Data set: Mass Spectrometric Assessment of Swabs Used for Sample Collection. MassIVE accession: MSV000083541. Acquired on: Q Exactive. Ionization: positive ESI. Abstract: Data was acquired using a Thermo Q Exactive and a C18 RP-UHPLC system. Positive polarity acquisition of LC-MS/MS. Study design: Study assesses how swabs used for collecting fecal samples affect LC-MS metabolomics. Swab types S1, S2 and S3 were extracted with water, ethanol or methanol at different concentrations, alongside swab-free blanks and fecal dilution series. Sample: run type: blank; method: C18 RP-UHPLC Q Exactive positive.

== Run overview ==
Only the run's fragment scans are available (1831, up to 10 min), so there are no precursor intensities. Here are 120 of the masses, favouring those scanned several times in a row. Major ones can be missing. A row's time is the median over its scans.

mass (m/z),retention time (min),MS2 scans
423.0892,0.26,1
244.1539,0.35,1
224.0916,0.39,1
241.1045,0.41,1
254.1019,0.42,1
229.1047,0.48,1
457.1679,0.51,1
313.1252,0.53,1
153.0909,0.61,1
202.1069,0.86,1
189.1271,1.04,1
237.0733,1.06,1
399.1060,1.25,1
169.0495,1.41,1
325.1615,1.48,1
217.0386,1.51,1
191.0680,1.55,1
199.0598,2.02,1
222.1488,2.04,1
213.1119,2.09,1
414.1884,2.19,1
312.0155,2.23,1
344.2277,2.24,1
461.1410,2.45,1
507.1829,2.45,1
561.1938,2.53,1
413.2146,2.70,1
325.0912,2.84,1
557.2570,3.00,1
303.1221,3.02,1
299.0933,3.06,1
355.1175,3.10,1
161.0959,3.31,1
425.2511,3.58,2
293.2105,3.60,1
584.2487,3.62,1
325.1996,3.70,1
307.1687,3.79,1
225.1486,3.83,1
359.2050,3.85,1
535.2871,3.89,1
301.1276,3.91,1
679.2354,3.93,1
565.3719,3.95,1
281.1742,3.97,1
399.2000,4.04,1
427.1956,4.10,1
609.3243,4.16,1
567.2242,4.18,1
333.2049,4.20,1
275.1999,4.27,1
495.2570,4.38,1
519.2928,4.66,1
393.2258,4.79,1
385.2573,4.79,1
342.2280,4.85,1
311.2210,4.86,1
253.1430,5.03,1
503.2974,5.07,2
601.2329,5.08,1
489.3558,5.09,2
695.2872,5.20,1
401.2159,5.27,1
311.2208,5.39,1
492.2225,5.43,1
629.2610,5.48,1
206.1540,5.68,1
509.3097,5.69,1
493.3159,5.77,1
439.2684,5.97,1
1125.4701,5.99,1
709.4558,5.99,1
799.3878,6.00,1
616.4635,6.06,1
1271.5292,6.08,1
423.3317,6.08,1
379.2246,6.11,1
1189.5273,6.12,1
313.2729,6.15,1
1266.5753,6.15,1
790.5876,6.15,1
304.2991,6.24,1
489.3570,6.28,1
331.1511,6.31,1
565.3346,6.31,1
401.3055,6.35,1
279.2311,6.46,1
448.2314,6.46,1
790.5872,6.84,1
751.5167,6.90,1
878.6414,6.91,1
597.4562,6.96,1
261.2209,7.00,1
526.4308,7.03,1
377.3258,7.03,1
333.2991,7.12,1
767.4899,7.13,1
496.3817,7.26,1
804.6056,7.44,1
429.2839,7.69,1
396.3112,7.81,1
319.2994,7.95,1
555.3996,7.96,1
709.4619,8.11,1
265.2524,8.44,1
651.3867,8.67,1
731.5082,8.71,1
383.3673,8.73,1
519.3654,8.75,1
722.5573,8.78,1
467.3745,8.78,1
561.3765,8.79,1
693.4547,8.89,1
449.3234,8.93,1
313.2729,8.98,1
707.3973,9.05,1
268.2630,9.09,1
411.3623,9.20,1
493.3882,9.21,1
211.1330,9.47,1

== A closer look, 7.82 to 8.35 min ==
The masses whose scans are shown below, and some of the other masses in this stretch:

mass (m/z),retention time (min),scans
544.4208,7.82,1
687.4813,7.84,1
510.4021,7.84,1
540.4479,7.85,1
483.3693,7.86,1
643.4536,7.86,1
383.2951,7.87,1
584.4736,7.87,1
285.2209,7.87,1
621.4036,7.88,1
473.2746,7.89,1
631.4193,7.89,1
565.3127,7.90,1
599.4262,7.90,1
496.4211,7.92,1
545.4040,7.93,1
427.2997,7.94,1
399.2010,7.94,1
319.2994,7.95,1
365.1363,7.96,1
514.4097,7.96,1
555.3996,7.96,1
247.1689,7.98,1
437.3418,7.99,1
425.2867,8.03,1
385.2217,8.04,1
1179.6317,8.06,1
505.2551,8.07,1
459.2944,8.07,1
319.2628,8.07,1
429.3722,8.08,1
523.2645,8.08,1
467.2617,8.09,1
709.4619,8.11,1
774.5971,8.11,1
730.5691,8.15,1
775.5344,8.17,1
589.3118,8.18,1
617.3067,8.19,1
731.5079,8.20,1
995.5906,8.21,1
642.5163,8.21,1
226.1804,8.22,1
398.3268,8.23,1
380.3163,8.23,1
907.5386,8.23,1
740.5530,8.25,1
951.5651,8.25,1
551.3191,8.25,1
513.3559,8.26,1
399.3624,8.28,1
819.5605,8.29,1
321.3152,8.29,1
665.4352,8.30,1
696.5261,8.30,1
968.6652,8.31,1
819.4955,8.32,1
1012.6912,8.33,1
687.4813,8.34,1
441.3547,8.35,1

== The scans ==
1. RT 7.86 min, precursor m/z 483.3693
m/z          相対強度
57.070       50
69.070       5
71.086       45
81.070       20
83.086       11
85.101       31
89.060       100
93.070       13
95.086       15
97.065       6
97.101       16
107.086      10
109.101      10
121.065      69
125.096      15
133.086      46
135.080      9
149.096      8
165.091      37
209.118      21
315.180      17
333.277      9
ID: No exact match. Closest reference: Laureth-5, CCCCCCCCCCCCOCCOCCOCCOCCOCCO ([M+H]+ 407.3367), shifted by +76.0313 (+C6H4). That gives C28H50O6 ([M+H]+). The scaffold is a hypothesis.
Peaks:
  57.070 C4H9+
  69.070 C5H9+
  71.086 C5H11+
  83.086 C6H11+
  85.101 C6H13+
  97.101 C7H13+
  121.065 C8H9O+
  149.096 C10H13O+
  165.091 C10H13O2+
  209.118 C12H17O3+
  315.180 C16H27O6+

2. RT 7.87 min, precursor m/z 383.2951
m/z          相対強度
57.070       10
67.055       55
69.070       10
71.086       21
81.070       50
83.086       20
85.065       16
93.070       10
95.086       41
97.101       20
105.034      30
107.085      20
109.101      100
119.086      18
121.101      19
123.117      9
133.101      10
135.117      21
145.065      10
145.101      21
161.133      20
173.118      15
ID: The ion is C26H39O2+.
Peaks:
  57.070 C4H9+
  67.055 C5H7+
  69.070 C5H9+
  71.086 C5H11+
  81.070 C6H9+
  83.086 C6H11+
  85.065 C5H9O+
  93.070 C7H9+
  95.086 C7H11+
  97.101 C7H13+
  105.034 C7H5O+
  107.085 C8H11+
  109.101 C8H13+
  119.086 C9H11+
  123.117 C9H15+
  135.117 C10H15+
  145.065 C10H9O+
  145.101 C11H13+
  161.133 C12H17+

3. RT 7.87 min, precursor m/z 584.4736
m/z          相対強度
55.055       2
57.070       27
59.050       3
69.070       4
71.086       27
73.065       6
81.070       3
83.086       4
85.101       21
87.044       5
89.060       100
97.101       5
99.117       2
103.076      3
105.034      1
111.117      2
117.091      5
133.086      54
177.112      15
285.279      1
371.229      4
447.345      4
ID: Level 3: related to the [M+NH4]+ ion of Polidocanol, CCCCCCCCCCCCOCCOCCOCCOCCOCCOCCOCCOCCOCCO, with -O (-15.9949 Da). So [M+NH4]+ of C30H62O9. Most simply one oxygen fewer (a deoxy form), position undetermined. Treat the relationship as a lead only.
Peaks:
  55.055 C4H7+
  57.070 C4H9+
  69.070 C5H9+
  71.086 C5H11+
  73.065 C4H9O+
  83.086 C6H11+
  85.101 C6H13+
  87.044 C4H7O2+
  89.060 C4H9O2+
  97.101 C7H13+
  99.117 C7H15+
  111.117 C8H15+
  117.091 C6H13O2+
  177.112 C8H17O4+
  285.279 C18H37O2+

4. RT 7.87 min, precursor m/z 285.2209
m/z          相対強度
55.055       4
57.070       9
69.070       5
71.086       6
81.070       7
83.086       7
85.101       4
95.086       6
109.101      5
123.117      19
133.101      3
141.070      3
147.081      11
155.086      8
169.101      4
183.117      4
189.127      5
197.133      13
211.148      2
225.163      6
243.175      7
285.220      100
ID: Likely formula C20H28O ([M+H]+, ion C20H29O+).
Structure candidates for C20H28O [M+H]+, most likely first:
  7-Dehydroabietanone, CC(C)c1ccc2c(c1)C(=O)CC1C(C)(C)CCCC21C: 0.49
  none of these: 0.51
Peaks:
  55.055 C4H7+
  57.070 C4H9+
  69.070 C5H9+
  71.086 C5H11+
  81.070 C6H9+
  83.086 C6H11+
  85.101 C6H13+
  95.086 C7H11+
  109.101 C8H13+
  123.117 C9H15+
  141.070 C11H9+
  147.081 C10H11O+
  155.086 C12H11+
  169.101 C13H13+
  183.117 C14H15+
  189.127 C13H17O+ loss of C7H12
  197.133 C15H17+ loss of C5H12O
  211.148 C16H19+ loss of C4H10O
  225.163 C17H21+ loss of C3H8O
  243.175 C17H23O+ loss of C3H6
  285.220 C20H29O+ (precursor)

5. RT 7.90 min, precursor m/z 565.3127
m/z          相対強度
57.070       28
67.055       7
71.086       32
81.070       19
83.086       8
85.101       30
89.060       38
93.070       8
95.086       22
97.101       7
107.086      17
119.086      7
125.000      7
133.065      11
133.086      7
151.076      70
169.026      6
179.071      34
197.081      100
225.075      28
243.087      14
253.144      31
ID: Small ions: 151.076 C9H11O2+, 119.086 C9H11+, 107.086 C8H11+, 97.101 C7H13+, 95.086 C7H11+, 93.070 C7H9+, 89.060 C4H9O2+, 85.101 C6H13+, 83.086 C6H11+, 81.070 C6H9+, 71.086 C5H11+, 67.055 C5H7+, 57.070 C4H9+. Commonly read as 89.060 (polyethylene glycol unit), though other structures fit. Tentative formulas, best first: C27H50O10P+, score 0.32; C29H45N2O9+, score 0.15; C32H46NaO7+, score 0.13.

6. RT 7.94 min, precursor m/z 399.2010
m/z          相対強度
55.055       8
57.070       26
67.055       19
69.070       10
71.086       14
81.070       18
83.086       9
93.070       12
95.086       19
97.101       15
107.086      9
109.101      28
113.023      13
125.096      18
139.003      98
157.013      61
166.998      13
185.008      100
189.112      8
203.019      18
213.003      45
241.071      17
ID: Likely formula C20H30O8 ([M+H]+, ion C20H31O8+).
Peaks:
  55.055 C4H7+
  57.070 C4H9+
  67.055 C5H7+
  69.070 C5H9+
  71.086 C5H11+
  81.070 C6H9+
  83.086 C6H11+
  93.070 C7H9+
  95.086 C7H11+
  97.101 C7H13+
  107.086 C8H11+
  109.101 C8H13+
  113.023 C5H5O3+
  157.013 C6H5O5+
  185.008 C7H5O6+
  189.112 C9H17O4+
  203.019 C7H7O7+
  213.003 C8H5O7+
  241.071 C11H13O6+

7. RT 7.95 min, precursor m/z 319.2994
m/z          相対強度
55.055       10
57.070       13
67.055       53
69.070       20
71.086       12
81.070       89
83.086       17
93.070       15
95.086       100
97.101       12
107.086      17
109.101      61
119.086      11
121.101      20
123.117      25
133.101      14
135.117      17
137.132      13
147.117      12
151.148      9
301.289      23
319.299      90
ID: The ion is C22H39O+. Class: Fatty Acyls.
Peaks:
  55.055 C4H7+
  57.070 C4H9+
  67.055 C5H7+
  69.070 C5H9+
  71.086 C5H11+
  81.070 C6H9+
  83.086 C6H11+
  93.070 C7H9+
  95.086 C7H11+
  97.101 C7H13+
  107.086 C8H11+
  109.101 C8H13+
  119.086 C9H11+
  123.117 C9H15+
  135.117 C10H15+
  137.132 C10H17+
  147.117 C11H15+
  151.148 C11H19+
  301.289 C22H37+ loss of H2O
  319.299 C22H39O+ (precursor)

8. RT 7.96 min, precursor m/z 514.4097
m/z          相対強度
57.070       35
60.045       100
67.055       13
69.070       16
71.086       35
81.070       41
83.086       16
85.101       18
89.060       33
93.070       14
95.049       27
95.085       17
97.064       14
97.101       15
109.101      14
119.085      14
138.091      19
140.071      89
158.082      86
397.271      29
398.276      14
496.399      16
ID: Best ion formula, uncertain: C29H56NO6+.
Peaks:
  57.070 C4H9+
  60.045 C2H6NO+
  67.055 C5H7+
  69.070 C5H9+
  71.086 C5H11+
  81.070 C6H9+
  83.086 C6H11+
  85.101 C6H13+
  93.070 C7H9+
  95.049 C6H7O+
  95.085 C7H11+
  97.064 C6H9O+
  97.101 C7H13+
  109.101 C8H13+
  119.085 C9H11+
  138.091 C8H12NO+
  140.071 C7H10NO2+
  158.082 C7H12NO3+
  496.399 C29H54NO5+ loss of H2O

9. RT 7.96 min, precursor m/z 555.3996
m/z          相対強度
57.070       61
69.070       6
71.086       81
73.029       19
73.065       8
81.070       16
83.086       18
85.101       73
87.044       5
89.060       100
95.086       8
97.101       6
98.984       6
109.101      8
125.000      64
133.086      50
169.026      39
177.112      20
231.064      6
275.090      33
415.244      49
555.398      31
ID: Likely formula C28H59O8P ([M+H]+, ion C28H60O8P+). Class: Organic phosphoric acids and derivatives.
Structure candidates for C28H59O8P [M+H]+, most likely first:
  bis[2-(2-decoxyethoxy)ethyl] hydrogen phosphate, CCCCCCCCCCOCCOCCOP(=O)(O)OCCOCCOCCCCCCCCCC: 0.44
  CCCCCCCCCCCCCCCCCCCCOCCOCCOCCOCCOP(=O)(O)O: 0.06
  none of these: 0.50
Peaks:
  57.070 C4H9+
  69.070 C5H9+
  71.086 C5H11+
  73.029 C3H5O2+
  73.065 C4H9O+
  81.070 C6H9+
  83.086 C6H11+
  85.101 C6H13+
  87.044 C4H7O2+
  95.086 C7H11+
  97.101 C7H13+
  98.984 H4O4P+
  109.101 C8H13+
  125.000 C2H6O4P+
  169.026 C4H10O5P+
  275.090 C8H20O8P+
  415.244 C18H40O8P+
  555.398 C28H60O8P+ (precursor)

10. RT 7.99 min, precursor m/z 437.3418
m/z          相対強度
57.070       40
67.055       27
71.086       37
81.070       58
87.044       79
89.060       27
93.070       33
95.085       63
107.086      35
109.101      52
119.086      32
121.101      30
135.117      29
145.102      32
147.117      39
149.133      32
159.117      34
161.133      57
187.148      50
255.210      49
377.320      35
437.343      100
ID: The ion is C30H45O2+.
Peaks:
  57.070 C4H9+
  67.055 C5H7+
  71.086 C5H11+
  81.070 C6H9+
  87.044 C4H7O2+
  93.070 C7H9+
  95.085 C7H11+
  107.086 C8H11+
  109.101 C8H13+
  119.086 C9H11+
  135.117 C10H15+
  145.102 C11H13+
  147.117 C11H15+
  149.133 C11H17+
  159.117 C12H15+
  161.133 C12H17+
  187.148 C14H19+
  255.210 C19H27+
  377.320 C28H41+ loss of C2H4O2
  437.343 C30H45O2+ (precursor)

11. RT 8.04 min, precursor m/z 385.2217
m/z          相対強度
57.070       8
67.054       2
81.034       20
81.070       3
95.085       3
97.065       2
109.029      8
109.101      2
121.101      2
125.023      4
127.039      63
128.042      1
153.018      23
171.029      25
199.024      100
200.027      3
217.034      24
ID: The ion is C20H33O7+.
Peaks:
  57.070 C4H9+
  81.034 C5H5O+
  109.029 C6H5O2+
  125.023 C6H5O3+
  127.039 C6H7O3+
  153.018 C7H5O4+
  171.029 C7H7O5+
  199.024 C8H7O6+
  217.034 C8H9O7+

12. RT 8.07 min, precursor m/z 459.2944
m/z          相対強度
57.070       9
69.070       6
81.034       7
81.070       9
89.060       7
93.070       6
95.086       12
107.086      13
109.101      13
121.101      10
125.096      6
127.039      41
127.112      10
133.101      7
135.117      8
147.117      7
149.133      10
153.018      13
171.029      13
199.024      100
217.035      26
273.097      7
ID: Likely formula C24H42O8 ([M+H]+, ion C24H43O8+).
Structure candidates for C24H42O8 [M+H]+, most likely first:
  tetrabutyl butane-1,2,3,4-tetracarboxylate, CCCCOC(=O)CC(C(=O)OCCCC)C(CC(=O)OCCCC)C(=O)OCCCC: 0.05
  tetrakis(2-methylpropyl) butane-1,2,3,4-tetracarboxylate, CC(C)COC(=O)CC(C(=O)OCC(C)C)C(CC(=O)OCC(C)C)C(=O)OCC(C)C: 0.05
  none of these: 0.90
Peaks:
  57.070 C4H9+
  69.070 C5H9+
  81.034 C5H5O+
  81.070 C6H9+
  89.060 C4H9O2+
  93.070 C7H9+
  95.086 C7H11+
  107.086 C8H11+
  109.101 C8H13+
  127.039 C6H7O3+
  127.112 C8H15O+
  135.117 C10H15+
  147.117 C11H15+
  149.133 C11H17+
  153.018 C7H5O4+
  171.029 C7H7O5+
  199.024 C8H7O6+
  217.035 C8H9O7+
  273.097 C12H17O7+

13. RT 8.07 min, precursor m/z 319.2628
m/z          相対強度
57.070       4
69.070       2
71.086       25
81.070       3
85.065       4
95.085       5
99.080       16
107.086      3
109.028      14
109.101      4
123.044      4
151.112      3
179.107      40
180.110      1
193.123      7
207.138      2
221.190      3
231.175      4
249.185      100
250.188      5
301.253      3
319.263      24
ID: Likely formula C21H34O2 ([M+H]+, ion C21H35O2+).
Peaks:
  57.070 C4H9+
  71.086 C5H11+
  95.085 C7H11+
  99.080 C6H11O+
  109.028 C6H5O2+
  123.044 C7H7O2+
  179.107 C11H15O2+
  193.123 C12H17O2+
  249.185 C16H25O2+ loss of C5H10
  319.263 C21H35O2+ (precursor)

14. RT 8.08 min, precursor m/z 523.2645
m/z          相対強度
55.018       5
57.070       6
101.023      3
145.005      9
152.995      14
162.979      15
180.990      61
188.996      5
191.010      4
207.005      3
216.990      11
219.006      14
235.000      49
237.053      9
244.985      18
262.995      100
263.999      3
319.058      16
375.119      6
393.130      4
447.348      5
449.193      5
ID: Best ion formula, uncertain: C24H44O10P+.
Structure candidates for C24H43O10P [M+H]+, most likely first:
  CCCCOC(=O)CC(C(=O)OCCCC)P(=O)(O)C(CC(=O)OCCCC)C(=O)OCCCC (in silico): 0.22
  none of these: 0.78
Peaks:
  55.018 C3H3O+
  57.070 C4H9+
  145.005 C5H6O3P+
  152.995 C3H6O5P+
  162.979 C4H4O5P+
  180.990 C4H6O6P+
  188.996 C6H6O5P+
  191.010 C6H8O5P+
  216.990 C7H6O6P+
  219.006 C7H8O6P+
  235.000 C7H8O7P+
  237.053 C8H14O6P+
  244.985 C8H6O7P+
  262.995 C8H8O8P+
  393.130 C16H26O9P+
  449.193 C20H34O9P+ loss of C4H10O

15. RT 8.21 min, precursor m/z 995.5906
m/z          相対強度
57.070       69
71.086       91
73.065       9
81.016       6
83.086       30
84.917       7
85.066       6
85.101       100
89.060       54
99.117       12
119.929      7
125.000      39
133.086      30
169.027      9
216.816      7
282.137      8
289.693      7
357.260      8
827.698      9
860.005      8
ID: Small ions: 99.117 C7H15+, 89.060 C4H9O2+, 85.101 C6H13+, 83.086 C6H11+, 73.065 C4H9O+, 71.086 C5H11+, 57.070 C4H9+. Commonly read as 89.060 (polyethylene glycol unit), though other structures fit.

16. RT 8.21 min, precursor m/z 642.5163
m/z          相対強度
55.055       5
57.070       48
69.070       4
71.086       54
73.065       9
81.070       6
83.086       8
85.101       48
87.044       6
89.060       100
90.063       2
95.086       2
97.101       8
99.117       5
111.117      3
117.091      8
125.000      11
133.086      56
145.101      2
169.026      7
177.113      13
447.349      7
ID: Likely formula C33H68O10 ([M+NH4]+, ion C33H72NO10+).
Peaks:
  55.055 C4H7+
  57.070 C4H9+
  69.070 C5H9+
  71.086 C5H11+
  73.065 C4H9O+
  81.070 C6H9+
  83.086 C6H11+
  85.101 C6H13+
  87.044 C4H7O2+
  89.060 C4H9O2+
  97.101 C7H13+
  99.117 C7H15+
  117.091 C6H13O2+
  177.113 C8H17O4+

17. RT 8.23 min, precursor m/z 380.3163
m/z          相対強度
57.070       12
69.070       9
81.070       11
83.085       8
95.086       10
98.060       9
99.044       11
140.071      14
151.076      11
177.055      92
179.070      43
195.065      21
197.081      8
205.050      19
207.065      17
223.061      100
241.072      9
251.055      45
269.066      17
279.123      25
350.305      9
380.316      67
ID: The ion is C23H42NO3+. A better scan would help confirm this.

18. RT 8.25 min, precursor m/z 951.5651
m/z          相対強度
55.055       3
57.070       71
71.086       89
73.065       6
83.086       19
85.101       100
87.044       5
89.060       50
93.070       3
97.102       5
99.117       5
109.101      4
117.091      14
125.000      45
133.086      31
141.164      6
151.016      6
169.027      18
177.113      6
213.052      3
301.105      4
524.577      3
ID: Small ions: 141.164 C10H21+, 117.091 C6H13O2+, 99.117 C7H15+, 89.060 C4H9O2+, 87.044 C4H7O2+, 85.101 C6H13+, 83.086 C6H11+, 73.065 C4H9O+, 71.086 C5H11+, 57.070 C4H9+. Commonly read as 89.060 (polyethylene glycol unit), though other structures fit.

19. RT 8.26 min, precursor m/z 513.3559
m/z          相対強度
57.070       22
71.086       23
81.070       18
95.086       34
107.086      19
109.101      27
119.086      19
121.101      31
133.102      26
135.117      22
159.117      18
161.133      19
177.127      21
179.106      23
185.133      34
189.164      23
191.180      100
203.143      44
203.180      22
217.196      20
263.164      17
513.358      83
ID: Formula C32H48O5 ([M+H]+), rings plus double bonds: 9. No structure assigned.
Peaks:
  57.070 C4H9+
  71.086 C5H11+
  81.070 C6H9+
  95.086 C7H11+
  107.086 C8H11+
  109.101 C8H13+
  119.086 C9H11+
  135.117 C10H15+
  159.117 C12H15+
  161.133 C12H17+
  177.127 C12H17O+
  179.106 C11H15O2+
  185.133 C14H17+
  189.164 C14H21+
  191.180 C14H23+
  203.143 C14H19O+
  203.180 C15H23+
  217.196 C16H25+
  263.164 C16H23O3+
  513.358 C32H49O5+ (precursor)

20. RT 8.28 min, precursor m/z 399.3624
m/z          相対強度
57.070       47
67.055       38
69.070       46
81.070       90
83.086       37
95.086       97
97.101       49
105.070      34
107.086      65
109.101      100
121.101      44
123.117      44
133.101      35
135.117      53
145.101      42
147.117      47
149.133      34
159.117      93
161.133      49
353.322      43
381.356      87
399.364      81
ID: The ion is C28H47O+.
Peaks:
  57.070 C4H9+
  67.055 C5H7+
  69.070 C5H9+
  81.070 C6H9+
  83.086 C6H11+
  95.086 C7H11+
  97.101 C7H13+
  105.070 C8H9+
  107.086 C8H11+
  109.101 C8H13+
  123.117 C9H15+
  135.117 C10H15+
  145.101 C11H13+
  147.117 C11H15+
  149.133 C11H17+
  159.117 C12H15+
  161.133 C12H17+
  353.322 C26H41+ loss of C2H6O
  399.364 C28H47O+ (precursor)

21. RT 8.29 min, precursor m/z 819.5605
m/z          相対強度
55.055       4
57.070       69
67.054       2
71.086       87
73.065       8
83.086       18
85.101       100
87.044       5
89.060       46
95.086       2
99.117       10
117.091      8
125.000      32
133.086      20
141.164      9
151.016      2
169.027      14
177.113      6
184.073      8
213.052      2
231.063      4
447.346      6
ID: Small ions: 141.164 C10H21+, 117.091 C6H13O2+, 99.117 C7H15+, 89.060 C4H9O2+, 87.044 C4H7O2+, 85.101 C6H13+, 83.086 C6H11+, 73.065 C4H9O+, 71.086 C5H11+, 57.070 C4H9+. Commonly read as 89.060 (polyethylene glycol unit), though other structures fit.

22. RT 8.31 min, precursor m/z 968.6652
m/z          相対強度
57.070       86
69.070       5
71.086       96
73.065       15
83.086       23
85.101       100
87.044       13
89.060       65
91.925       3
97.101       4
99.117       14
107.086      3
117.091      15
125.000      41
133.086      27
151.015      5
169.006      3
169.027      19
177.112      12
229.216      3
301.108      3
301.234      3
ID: Small ions: 117.091 C6H13O2+, 99.117 C7H15+, 89.060 C4H9O2+, 87.044 C4H7O2+, 85.101 C6H13+, 83.086 C6H11+, 73.065 C4H9O+, 71.086 C5H11+, 57.070 C4H9+. Commonly read as 89.060 (polyethylene glycol unit), though other structures fit.

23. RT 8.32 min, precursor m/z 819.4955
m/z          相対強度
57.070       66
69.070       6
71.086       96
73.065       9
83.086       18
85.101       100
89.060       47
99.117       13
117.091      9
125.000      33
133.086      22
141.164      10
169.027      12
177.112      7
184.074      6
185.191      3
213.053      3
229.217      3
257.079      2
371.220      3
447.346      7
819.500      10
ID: Small ions: 141.164 C10H21+, 117.091 C6H13O2+, 99.117 C7H15+, 89.060 C4H9O2+, 85.101 C6H13+, 83.086 C6H11+, 73.065 C4H9O+, 71.086 C5H11+, 69.070 C5H9+, 57.070 C4H9+. Commonly read as 89.060 (polyethylene glycol unit), though other structures fit.

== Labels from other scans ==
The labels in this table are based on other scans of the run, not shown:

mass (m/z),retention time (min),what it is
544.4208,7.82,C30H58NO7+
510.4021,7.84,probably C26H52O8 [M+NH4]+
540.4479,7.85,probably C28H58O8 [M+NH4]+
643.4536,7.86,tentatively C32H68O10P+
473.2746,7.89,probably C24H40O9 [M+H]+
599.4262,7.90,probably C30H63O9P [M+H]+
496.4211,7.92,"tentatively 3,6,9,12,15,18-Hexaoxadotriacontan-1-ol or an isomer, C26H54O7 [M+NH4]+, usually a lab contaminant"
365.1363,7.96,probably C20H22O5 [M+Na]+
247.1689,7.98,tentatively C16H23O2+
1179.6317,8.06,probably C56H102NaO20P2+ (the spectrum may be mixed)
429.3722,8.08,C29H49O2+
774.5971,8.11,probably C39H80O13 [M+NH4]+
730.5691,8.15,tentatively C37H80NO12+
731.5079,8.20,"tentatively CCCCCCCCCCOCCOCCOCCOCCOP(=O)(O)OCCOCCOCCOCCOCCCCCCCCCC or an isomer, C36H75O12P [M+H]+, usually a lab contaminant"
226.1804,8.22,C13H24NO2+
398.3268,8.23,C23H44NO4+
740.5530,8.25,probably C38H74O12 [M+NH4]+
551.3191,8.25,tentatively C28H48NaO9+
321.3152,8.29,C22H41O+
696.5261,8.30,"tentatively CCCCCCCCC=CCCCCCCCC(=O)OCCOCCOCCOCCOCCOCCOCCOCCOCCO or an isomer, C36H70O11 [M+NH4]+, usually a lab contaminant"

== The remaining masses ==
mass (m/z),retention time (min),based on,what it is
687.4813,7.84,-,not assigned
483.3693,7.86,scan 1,probably C28H50O6 [M+H]+
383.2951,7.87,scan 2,C26H39O2+
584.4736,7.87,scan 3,probably C30H62O9 [M+NH4]+
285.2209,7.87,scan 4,probably C20H28O [M+H]+
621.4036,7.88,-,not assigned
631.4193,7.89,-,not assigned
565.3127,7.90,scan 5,not assigned
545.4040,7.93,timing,probably [M+Na]+ of the molecule that gives 540.4479 (C28H58O8)
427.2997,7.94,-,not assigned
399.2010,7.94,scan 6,probably C20H30O8 [M+H]+
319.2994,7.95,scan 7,C22H39O+
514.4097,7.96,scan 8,tentatively C29H56NO6+
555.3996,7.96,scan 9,probably C28H59O8P [M+H]+
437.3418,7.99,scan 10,C30H45O2+
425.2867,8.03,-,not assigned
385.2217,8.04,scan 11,C20H33O7+
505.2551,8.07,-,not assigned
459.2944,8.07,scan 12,probably C24H42O8 [M+H]+
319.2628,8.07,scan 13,probably C21H34O2 [M+H]+
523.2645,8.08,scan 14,tentatively C24H44O10P+
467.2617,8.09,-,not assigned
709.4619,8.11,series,"likely an ethoxylated polymer, one of a series with steps of C2H4O"
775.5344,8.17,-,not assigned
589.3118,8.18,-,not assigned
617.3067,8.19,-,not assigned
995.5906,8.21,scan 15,not assigned
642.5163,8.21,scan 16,probably C33H68O10 [M+NH4]+
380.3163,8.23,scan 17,probably C23H42NO3+
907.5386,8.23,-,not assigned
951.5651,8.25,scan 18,not assigned
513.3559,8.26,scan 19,probably C32H48O5 [M+H]+
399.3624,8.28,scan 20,C28H47O+
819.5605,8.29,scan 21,not assigned
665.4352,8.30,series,"likely an ethoxylated polymer, one of a series with steps of C2H4O"
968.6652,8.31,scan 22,not assigned
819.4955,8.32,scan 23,not assigned
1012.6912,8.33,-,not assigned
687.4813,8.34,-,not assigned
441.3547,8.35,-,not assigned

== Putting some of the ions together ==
- At 7.85 min, 2 masses probably come from one molecule, C28H58O8: 540.4479 [M+NH4]+ and 545.4040 [M+Na]+.